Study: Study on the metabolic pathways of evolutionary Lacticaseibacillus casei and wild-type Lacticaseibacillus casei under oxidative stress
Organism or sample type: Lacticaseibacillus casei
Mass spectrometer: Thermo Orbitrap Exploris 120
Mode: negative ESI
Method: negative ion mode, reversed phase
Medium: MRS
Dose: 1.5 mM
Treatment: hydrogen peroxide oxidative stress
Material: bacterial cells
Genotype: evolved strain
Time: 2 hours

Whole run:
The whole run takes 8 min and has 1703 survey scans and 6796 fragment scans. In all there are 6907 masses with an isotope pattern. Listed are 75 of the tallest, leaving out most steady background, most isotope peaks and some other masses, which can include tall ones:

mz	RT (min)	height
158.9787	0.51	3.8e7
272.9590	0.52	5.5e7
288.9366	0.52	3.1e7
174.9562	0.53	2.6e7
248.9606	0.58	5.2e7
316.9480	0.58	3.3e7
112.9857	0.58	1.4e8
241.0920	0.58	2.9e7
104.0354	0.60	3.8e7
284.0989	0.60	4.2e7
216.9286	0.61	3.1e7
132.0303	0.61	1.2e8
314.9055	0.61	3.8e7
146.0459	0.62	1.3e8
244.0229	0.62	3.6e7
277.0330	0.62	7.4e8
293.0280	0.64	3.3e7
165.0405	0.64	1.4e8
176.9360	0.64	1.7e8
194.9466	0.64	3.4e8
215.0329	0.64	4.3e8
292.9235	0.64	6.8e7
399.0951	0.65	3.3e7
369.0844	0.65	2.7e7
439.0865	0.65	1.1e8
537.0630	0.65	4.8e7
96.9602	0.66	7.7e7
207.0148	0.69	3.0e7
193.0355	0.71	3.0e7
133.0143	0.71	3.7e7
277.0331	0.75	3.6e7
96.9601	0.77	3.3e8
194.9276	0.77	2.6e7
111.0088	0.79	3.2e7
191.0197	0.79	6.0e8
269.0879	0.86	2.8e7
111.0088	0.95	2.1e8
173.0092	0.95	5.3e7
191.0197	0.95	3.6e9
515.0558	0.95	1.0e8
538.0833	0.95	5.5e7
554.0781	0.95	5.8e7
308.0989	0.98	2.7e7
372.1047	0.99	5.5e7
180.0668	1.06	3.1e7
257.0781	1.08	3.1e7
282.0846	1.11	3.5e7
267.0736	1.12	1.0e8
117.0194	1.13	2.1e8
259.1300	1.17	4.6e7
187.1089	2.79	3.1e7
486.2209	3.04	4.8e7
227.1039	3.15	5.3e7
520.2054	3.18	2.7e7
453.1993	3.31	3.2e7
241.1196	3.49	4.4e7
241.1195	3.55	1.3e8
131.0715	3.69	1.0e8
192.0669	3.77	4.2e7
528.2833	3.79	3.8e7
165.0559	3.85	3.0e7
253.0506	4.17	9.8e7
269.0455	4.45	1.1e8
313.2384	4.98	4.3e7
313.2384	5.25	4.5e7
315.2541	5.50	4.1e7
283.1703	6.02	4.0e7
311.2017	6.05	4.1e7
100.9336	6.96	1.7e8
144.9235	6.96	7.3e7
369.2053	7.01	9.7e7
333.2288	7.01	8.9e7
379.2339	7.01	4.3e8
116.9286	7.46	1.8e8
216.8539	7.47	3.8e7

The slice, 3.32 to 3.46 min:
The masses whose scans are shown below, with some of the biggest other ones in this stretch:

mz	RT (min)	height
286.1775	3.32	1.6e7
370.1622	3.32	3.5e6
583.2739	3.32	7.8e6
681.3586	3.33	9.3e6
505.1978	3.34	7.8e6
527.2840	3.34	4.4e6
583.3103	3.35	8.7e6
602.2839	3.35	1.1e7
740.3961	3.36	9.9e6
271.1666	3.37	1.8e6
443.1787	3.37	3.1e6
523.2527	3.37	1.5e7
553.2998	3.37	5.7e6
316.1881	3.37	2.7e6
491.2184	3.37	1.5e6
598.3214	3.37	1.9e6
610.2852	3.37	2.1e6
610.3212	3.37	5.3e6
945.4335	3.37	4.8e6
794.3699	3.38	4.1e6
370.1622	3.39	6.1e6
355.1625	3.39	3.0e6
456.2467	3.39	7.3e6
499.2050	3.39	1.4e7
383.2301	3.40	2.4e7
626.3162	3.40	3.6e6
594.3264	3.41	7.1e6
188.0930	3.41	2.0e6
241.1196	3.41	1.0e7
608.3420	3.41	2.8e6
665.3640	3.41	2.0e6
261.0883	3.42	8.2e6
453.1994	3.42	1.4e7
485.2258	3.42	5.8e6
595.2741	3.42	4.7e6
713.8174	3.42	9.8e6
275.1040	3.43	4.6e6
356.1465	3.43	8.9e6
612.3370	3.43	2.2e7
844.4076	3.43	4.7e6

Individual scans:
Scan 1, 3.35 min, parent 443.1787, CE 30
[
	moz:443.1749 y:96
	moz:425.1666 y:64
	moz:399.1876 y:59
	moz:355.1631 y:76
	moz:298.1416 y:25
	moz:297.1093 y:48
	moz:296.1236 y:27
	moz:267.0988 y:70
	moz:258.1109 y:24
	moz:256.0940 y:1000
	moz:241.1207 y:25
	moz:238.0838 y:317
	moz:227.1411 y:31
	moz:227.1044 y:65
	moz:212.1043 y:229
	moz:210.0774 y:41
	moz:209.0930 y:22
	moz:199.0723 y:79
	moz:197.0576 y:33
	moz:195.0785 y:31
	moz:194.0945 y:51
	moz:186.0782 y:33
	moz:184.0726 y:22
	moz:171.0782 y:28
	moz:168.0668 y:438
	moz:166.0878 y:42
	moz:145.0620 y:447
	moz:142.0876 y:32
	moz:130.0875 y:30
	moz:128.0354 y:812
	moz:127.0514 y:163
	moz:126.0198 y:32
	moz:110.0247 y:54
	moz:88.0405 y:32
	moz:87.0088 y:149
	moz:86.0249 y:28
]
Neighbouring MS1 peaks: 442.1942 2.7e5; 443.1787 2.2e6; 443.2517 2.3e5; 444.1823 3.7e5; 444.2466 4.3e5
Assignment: Likely magnesium adduct ion: MgC16H34NO9Cl-.

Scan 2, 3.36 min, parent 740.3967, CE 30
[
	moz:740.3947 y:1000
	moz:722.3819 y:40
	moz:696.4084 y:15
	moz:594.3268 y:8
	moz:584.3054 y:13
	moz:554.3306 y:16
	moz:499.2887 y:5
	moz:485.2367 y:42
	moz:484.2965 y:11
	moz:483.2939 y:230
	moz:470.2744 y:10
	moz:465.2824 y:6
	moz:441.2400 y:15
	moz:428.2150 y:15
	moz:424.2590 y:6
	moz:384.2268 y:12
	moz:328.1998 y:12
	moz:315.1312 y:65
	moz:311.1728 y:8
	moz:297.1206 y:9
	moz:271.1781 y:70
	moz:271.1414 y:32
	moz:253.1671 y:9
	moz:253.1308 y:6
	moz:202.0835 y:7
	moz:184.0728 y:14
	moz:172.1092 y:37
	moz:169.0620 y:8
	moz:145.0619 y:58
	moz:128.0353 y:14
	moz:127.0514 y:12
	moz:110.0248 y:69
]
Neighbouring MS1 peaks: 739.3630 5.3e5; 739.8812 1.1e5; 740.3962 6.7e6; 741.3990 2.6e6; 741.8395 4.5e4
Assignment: Formula candidates: C41H51FN7O5- 0.86. The first would be C41H52FN7O5 as [M-H]-. If C41H51FN7O5-: peaks explained: 722.3819 C41H49FN7O4-, 584.3054 C34H39FN5O3-, 485.2367 C29H30FN4O2-, 483.2939 C31H36FN4-, 428.2150 C27H27FN3O-, 315.1312 C21H16FN2-, 271.1414 C11H19N4O4-, 184.0728 C7H10N3O3-, 172.1092 C7H14N3O2-, 145.0619 C5H9N2O3-, 128.0353 C5H6NO3-, 127.0514 C5H7N2O2-, 110.0248 C5H4NO2-. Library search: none.

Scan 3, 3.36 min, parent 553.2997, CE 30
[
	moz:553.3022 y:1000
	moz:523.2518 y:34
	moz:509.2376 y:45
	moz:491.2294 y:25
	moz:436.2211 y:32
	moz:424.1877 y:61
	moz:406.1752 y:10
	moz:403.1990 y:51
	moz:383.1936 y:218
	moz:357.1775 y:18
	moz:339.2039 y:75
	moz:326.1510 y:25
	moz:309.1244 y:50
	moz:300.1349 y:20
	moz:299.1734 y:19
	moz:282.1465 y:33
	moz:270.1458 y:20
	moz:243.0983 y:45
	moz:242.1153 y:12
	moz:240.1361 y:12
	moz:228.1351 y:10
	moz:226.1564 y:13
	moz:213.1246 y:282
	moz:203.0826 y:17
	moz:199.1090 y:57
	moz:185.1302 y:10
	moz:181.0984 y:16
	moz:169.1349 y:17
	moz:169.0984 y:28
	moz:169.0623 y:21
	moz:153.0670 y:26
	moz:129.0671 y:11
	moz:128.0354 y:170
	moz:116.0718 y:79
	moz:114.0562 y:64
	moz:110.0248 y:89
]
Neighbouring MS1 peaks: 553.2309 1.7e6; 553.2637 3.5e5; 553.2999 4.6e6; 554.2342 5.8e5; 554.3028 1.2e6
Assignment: Tentative composition C25H41N6O8-.
Annotated peaks: 553.3022 = C25H41N6O8- (precursor); 523.2518 = C23H35N6O8- (C2H6 lost); 509.2376 = C22H33N6O8- (C3H8 lost); 436.2211 = C20H30N5O6- (C5H11NO2 lost); 424.1877 = C23H26N3O5-; 403.1990 = C20H27N4O5- (C5H14N2O3 lost); 383.1936 = C17H27N4O6- (C8H14N2O2 lost); 357.1775 = C15H25N4O6- (C10H16N2O2 lost); 339.2039 = C16H27N4O4-; 300.1349 = C16H18N3O3-; 299.1734 = C13H23N4O4-; 282.1465 = C13H20N3O4-; 270.1458 = C12H20N3O4-; 243.0983 = C10H15N2O5-; 242.1153 = C10H16N3O4-; 240.1361 = C11H18N3O3-; 226.1564 = C11H20N3O2-; 213.1246 = C10H17N2O3-; 203.0826 = C11H11N2O2-; 199.1090 = C9H15N2O3-; 181.0984 = C9H13N2O2-; 169.1349 = C9H17N2O-; 169.0984 = C8H13N2O2-; 169.0623 = C7H9N2O3-; 153.0670 = C7H9N2O2-; 128.0354 = C5H6NO3-; 116.0718 = C5H10NO2-; 114.0562 = C5H8NO2-; 110.0248 = C5H4NO2-

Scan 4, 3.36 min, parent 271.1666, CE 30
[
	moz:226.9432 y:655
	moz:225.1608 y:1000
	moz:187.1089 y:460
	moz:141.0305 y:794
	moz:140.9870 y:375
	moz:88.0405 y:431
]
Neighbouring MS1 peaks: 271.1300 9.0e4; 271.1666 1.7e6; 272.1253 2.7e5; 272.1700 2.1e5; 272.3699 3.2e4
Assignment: Tentative composition C13H23N2O4-.
Annotated peaks: 225.1608 = C12H21N2O2- (CH2O2 lost); 187.1089 = C8H15N2O3- (C5H8O lost); 141.0305 = C5H5N2O3- (C8H18O lost); 88.0405 = C3H6NO2- (C10H17NO2 lost)

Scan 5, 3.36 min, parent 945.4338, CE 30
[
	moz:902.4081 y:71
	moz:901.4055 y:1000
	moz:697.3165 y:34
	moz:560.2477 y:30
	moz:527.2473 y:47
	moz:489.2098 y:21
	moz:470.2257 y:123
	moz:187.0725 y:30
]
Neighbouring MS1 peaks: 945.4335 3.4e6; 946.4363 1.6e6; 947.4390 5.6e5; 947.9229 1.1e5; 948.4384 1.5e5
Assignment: Tentatively CC(C)CC(NC(=O)CNC(=O)C1CC(O)CN1C(=O)C(NC(=O)CNC(=O)C1CC(O)CN1C(=O)C(Cc1ccccc1)NC(=O)CN)C(C)O)C(=O)N1CC(O)CC1C(=O)NCC(=O)O or a related isomer (C42H62N10O15, [M-H]-).
Annotated peaks: 901.4055 = C40H57N10O14- (C2H4O lost)

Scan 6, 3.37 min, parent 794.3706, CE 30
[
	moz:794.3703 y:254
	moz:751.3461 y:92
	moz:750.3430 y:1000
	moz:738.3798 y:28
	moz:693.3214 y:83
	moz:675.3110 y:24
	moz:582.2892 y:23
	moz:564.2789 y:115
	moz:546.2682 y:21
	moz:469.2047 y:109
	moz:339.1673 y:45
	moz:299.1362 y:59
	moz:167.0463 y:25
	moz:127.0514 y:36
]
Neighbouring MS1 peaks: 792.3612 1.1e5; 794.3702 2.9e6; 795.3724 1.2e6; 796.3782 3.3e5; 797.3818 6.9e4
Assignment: C34H52N9O13-; most likely C34H53N9O13 as [M-H]-. No structure assigned.
Annotated peaks: 794.3703 = C34H52N9O13- (precursor); 750.3430 = C32H48N9O12- (C2H4O lost); 693.3214 = C30H45N8O11- (C4H7NO2 lost); 299.1362 = C12H19N4O5-

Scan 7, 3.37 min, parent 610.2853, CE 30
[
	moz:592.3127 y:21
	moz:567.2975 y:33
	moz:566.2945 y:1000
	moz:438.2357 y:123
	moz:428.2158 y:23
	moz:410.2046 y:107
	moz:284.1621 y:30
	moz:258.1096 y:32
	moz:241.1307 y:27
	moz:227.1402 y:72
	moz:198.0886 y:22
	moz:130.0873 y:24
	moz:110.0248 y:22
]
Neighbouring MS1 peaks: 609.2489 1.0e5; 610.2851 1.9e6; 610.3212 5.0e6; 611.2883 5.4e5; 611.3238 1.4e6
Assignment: Tentative composition C26H40N7O10-. The spectrum may be mixed.
Annotated peaks: 566.2945 = C25H40N7O8- (CO2 lost); 227.1402 = C11H19N2O3-

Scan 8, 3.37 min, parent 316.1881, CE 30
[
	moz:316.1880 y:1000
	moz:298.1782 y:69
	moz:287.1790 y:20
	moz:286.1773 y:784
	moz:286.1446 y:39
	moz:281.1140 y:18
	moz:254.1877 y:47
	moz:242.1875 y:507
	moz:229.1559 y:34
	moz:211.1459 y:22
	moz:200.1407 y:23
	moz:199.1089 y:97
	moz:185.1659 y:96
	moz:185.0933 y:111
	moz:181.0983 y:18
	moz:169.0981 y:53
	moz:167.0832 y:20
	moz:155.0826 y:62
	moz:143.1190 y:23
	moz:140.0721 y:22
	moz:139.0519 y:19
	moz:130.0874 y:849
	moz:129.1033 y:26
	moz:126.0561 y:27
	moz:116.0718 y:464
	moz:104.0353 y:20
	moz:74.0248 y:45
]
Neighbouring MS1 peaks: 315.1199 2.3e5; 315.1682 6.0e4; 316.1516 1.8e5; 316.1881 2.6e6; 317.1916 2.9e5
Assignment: Tentatively Ser-Val-Leu, CC(C)CC(NC(=O)C(NC(=O)C(N)CO)C(C)C)C(=O)O or a related isomer (C14H27N3O5, [M-H]-). Likely class: Carboxylic acids and derivatives.
Annotated peaks: 316.1880 = C14H26N3O5- (precursor); 298.1782 = C14H24N3O4- (H2O lost); 286.1773 = C13H24N3O4- (CH2O lost); 254.1877 = C13H24N3O2- (CH2O3 lost); 242.1875 = C12H24N3O2- (C2H2O3 lost); 229.1559 = C11H21N2O3- (C3H5NO2 lost); 199.1089 = C9H15N2O3- (C5H11NO2 lost); 185.1659 = C10H21N2O- (C4H5NO4 lost); 185.0933 = C8H13N2O3- (C6H13NO2 lost); 169.0981 = C8H13N2O2- (C6H13NO3 lost); 155.0826 = C7H11N2O2- (C7H15NO3 lost); 130.0874 = C6H12NO2- (C8H14N2O3 lost); 116.0718 = C5H10NO2-; 74.0248 = C2H4NO2-

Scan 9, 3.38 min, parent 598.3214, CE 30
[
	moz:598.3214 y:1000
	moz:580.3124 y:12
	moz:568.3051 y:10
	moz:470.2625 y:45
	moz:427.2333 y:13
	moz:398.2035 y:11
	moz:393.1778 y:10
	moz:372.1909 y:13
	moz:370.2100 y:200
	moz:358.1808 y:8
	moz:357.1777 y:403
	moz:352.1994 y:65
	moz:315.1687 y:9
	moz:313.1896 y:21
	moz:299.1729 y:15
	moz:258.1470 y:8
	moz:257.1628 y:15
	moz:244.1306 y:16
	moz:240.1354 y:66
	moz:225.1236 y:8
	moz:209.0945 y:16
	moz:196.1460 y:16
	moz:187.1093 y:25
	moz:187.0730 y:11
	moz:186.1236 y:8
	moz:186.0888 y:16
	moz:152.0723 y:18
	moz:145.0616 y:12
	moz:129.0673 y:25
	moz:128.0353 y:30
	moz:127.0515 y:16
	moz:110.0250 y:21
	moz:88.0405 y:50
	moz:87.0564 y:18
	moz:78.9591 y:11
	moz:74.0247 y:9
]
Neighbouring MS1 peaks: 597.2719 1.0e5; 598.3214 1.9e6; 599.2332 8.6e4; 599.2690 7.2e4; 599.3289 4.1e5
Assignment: Tentative composition C26H44N7O9-. Another ion of the same compound would help confirm this.
Annotated peaks: 598.3214 = C26H44N7O9- (precursor); 470.2625 = C21H36N5O7- (C5H8N2O2 lost); 370.2100 = C16H28N5O5-; 357.1777 = C15H25N4O6-; 352.1994 = C16H26N5O4-; 240.1354 = C11H18N3O3-; 187.1093 = C8H15N2O3-; 152.0723 = C8H10NO2-; 129.0673 = C5H9N2O2-; 128.0353 = C5H6NO3-; 110.0250 = C5H4NO2-; 88.0405 = C3H6NO2-; 87.0564 = C3H7N2O-

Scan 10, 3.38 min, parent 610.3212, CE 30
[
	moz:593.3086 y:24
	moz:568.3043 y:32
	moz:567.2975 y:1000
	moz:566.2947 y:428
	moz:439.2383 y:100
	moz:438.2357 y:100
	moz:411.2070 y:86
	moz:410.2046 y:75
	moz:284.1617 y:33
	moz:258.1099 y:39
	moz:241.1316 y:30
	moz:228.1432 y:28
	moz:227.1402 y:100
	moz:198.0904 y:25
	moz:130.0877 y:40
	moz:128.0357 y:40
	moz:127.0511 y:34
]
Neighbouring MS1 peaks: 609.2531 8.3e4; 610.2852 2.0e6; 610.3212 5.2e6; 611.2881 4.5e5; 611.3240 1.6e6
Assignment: The ion is C27H44N7O9-. A better scan would help confirm this.

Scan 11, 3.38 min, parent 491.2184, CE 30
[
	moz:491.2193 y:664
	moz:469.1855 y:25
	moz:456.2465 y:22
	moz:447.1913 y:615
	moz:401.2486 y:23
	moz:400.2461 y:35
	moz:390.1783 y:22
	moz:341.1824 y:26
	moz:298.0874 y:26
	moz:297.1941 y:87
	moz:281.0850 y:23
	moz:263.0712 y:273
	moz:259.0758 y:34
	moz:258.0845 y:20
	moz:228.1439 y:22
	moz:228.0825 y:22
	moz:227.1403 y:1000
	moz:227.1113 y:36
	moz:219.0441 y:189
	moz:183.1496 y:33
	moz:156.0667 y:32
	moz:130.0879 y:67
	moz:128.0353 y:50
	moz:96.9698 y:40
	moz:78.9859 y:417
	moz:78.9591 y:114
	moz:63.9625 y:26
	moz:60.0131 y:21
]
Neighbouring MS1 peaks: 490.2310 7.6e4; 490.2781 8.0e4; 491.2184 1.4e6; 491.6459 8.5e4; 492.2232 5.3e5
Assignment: By mass alone: 130.0879 C6H12NO2-, 128.0353 C5H6NO3-. Formula candidates: C20H35N4O8S- 0.31. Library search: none.

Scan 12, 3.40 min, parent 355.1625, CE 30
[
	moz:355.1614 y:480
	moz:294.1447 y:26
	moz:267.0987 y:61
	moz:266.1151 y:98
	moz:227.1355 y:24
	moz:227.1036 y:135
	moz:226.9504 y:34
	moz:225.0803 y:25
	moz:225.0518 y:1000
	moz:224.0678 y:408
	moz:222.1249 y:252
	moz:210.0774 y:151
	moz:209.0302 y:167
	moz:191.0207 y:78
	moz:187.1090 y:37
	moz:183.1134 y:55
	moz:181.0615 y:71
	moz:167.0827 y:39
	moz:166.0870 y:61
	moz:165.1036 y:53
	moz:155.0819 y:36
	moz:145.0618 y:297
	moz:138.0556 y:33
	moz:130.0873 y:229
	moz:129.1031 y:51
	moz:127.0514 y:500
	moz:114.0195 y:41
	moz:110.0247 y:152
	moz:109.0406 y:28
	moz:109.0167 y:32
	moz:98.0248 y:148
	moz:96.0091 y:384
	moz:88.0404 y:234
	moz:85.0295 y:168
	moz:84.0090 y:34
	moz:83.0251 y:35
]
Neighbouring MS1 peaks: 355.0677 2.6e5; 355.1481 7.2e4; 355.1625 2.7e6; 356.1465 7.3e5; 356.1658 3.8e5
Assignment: C15H23N4O6-; most likely C15H24N4O6 as [M-H]-. No structure assigned. A better scan would help confirm this.
Possible structures for C15H24N4O6 [M-H]- (probability): CC(NC(=O)C1CCC(=O)N1)C(=O)NCC(=O)NC(C(=O)O)C(C)C (in silico) (0.12); something else (0.88)
Annotated peaks: 355.1614 = C15H23N4O6- (precursor); 267.0987 = C12H15N2O5- (C3H8N2O lost); 266.1151 = C12H16N3O4- (C3H7NO2 lost); 227.1036 = C10H15N2O4- (C5H8N2O2 lost); 225.0518 = C9H9N2O5- (C6H14N2O lost); 224.0678 = C9H10N3O4- (C6H13NO2 lost); 222.1249 = C11H16N3O2- (C4H7NO4 lost); 210.0774 = C10H12NO4- (C5H11N3O2 lost); 183.1134 = C9H15N2O2- (C6H8N2O4 lost); 181.0615 = C8H9N2O3- (C7H14N2O3 lost); 166.0870 = C9H12NO2- (C6H11N3O4 lost); 165.1036 = C9H13N2O- (C6H10N2O5 lost); 145.0618 = C5H9N2O3-; 130.0873 = C6H12NO2-; 129.1031 = C6H13N2O-; 127.0514 = C5H7N2O2-; 114.0195 = C4H4NO3-; 110.0247 = C5H4NO2-; 98.0248 = C4H4NO2-; 96.0091 = C4H2NO2-; 88.0404 = C3H6NO2-; 85.0295 = C4H5O2-

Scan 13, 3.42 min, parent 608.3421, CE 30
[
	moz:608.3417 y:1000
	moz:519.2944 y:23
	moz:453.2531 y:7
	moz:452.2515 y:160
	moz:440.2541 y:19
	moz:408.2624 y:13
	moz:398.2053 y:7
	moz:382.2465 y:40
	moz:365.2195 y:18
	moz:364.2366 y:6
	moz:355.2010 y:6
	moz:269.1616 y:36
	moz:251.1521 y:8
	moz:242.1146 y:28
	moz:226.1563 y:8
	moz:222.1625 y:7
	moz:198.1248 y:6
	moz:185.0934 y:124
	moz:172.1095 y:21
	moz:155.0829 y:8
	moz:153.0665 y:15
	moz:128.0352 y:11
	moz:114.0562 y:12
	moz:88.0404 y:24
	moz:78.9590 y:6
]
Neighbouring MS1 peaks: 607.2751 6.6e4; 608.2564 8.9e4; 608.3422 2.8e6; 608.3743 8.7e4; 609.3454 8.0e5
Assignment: C28H46N7O8-; most likely C28H47N7O8 as [M-H]-. No structure assigned. Likely class: Polypeptides.
Annotated peaks: 608.3417 = C28H46N7O8- (precursor); 519.2944 = C25H39N6O6- (C3H7NO2 lost); 452.2515 = C21H34N5O6- (C7H12N2O2 lost); 408.2624 = C20H34N5O4-; 398.2053 = C17H28N5O6-; 382.2465 = C18H32N5O4-; 365.2195 = C18H29N4O4-; 251.1521 = C12H19N4O2-; 242.1146 = C10H16N3O4-; 226.1563 = C11H20N3O2-; 185.0934 = C8H13N2O3-; 172.1095 = C7H14N3O2-; 155.0829 = C7H11N2O2-; 153.0665 = C7H9N2O2-; 128.0352 = C5H6NO3-; 114.0562 = C5H8NO2-; 88.0404 = C3H6NO2-

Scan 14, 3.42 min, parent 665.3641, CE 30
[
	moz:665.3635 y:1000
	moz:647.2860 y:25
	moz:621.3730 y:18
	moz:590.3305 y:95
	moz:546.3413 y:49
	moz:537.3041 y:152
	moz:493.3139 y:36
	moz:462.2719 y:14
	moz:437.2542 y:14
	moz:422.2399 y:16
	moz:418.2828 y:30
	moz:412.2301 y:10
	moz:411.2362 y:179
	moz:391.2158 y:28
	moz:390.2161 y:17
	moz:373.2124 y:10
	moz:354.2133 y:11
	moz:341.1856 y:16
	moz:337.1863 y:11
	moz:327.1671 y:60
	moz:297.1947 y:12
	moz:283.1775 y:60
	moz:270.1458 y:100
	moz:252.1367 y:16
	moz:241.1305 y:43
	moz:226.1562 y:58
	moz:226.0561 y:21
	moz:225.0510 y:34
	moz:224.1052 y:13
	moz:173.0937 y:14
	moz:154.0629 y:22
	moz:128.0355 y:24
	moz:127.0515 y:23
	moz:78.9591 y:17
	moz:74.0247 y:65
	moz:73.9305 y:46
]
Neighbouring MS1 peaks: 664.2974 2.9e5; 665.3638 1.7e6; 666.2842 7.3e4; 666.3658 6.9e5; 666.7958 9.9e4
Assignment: C30H49N8O9-; most likely C30H50N8O9 as [M-H]-. No structure assigned. Likely class: Polypeptides.
Annotated peaks: 665.3635 = C30H49N8O9- (precursor); 621.3730 = C29H49N8O7- (CO2 lost); 590.3305 = C28H44N7O7- (C2H5NO2 lost); 537.3041 = C25H41N6O7- (C5H8N2O2 lost); 437.2542 = C24H37O7-; 418.2828 = C22H36N5O3-; 412.2301 = C16H34N3O9-; 391.2158 = C11H31N6O9-; 354.2133 = C15H32NO8-; 337.1863 = C15H29O8-; 283.1775 = C13H23N4O3-; 270.1458 = C12H20N3O4-; 241.1305 = C10H17N4O3-; 226.1562 = C11H20N3O2-; 226.0561 = C6H12NO8-; 225.0510 = C9H9N2O5-; 173.0937 = C7H13N2O3-; 154.0629 = C6H8N3O2-; 128.0355 = C5H6NO3-; 127.0515 = C5H7N2O2-; 74.0247 = C2H4NO2-

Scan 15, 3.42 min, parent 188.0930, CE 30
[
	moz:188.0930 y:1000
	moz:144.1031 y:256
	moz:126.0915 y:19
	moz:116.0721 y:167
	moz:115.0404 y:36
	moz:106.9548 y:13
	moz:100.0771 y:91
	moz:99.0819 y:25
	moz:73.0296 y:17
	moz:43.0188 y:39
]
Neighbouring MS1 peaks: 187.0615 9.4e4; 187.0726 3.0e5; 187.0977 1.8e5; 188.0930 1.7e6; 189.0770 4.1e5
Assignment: The ion is C8H14NO4-. Likely class: Carboxylic acids and derivatives.
Annotated peaks: 188.0930 = C8H14NO4- (precursor); 144.1031 = C7H14NO2- (CO2 lost); 116.0721 = C5H10NO2- (C3H4O2 lost); 115.0404 = C5H7O3- (C3H7NO lost); 100.0771 = C5H10NO- (C3H4O3 lost); 99.0819 = C6H11O- (C2H3NO3 lost); 73.0296 = C3H5O2- (C5H9NO2 lost); 43.0188 = C2H3O- (C6H11NO3 lost)

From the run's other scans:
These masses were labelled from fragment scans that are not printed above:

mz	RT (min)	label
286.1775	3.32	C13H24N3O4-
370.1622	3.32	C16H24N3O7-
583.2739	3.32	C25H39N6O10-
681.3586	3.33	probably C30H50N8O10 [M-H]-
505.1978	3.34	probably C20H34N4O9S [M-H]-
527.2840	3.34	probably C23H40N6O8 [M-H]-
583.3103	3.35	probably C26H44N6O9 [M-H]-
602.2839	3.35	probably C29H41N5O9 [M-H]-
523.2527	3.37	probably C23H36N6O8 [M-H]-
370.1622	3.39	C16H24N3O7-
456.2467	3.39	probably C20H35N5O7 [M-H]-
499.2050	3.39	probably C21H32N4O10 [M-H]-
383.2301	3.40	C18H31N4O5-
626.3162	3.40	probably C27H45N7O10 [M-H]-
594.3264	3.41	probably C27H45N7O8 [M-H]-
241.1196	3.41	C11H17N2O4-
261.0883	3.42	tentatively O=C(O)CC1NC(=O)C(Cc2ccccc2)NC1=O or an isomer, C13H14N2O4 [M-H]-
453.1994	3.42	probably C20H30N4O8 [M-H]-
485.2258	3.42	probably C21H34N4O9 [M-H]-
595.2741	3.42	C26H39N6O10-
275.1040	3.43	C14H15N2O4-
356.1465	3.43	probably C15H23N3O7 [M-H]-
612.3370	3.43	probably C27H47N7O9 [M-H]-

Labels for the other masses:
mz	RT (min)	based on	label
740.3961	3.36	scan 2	unknown
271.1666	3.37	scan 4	tentatively C13H23N2O4-
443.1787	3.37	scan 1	probably a magnesium adduct ion
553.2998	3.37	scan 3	tentatively C25H41N6O8-
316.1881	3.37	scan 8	tentatively Ser-Val-Leu or an isomer, C14H27N3O5 [M-H]-
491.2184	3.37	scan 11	unknown
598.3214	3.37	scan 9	tentatively C26H44N7O9-
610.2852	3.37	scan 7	tentatively C26H40N7O10- (the spectrum may be mixed)
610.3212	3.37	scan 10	probably C27H44N7O9-
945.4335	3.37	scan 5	tentatively CC(C)CC(NC(=O)CNC(=O)C1CC(O)CN1C(=O)C(NC(=O)CNC(=O)C1CC(O)CN1C(=O)C(Cc1ccccc1)NC(=O)CN)C(C)O)C(=O)N1CC(O)CC1C(=O)NCC(=O)O or an isomer, C42H62N10O15 [M-H]-
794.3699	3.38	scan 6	probably C34H53N9O13 [M-H]-
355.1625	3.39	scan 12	probably C15H24N4O6 [M-H]-
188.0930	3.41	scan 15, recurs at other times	C8H14NO4- (perhaps background, or a peak's tail)
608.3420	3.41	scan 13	probably C28H47N7O8 [M-H]-
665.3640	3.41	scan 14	probably C30H50N8O9 [M-H]-
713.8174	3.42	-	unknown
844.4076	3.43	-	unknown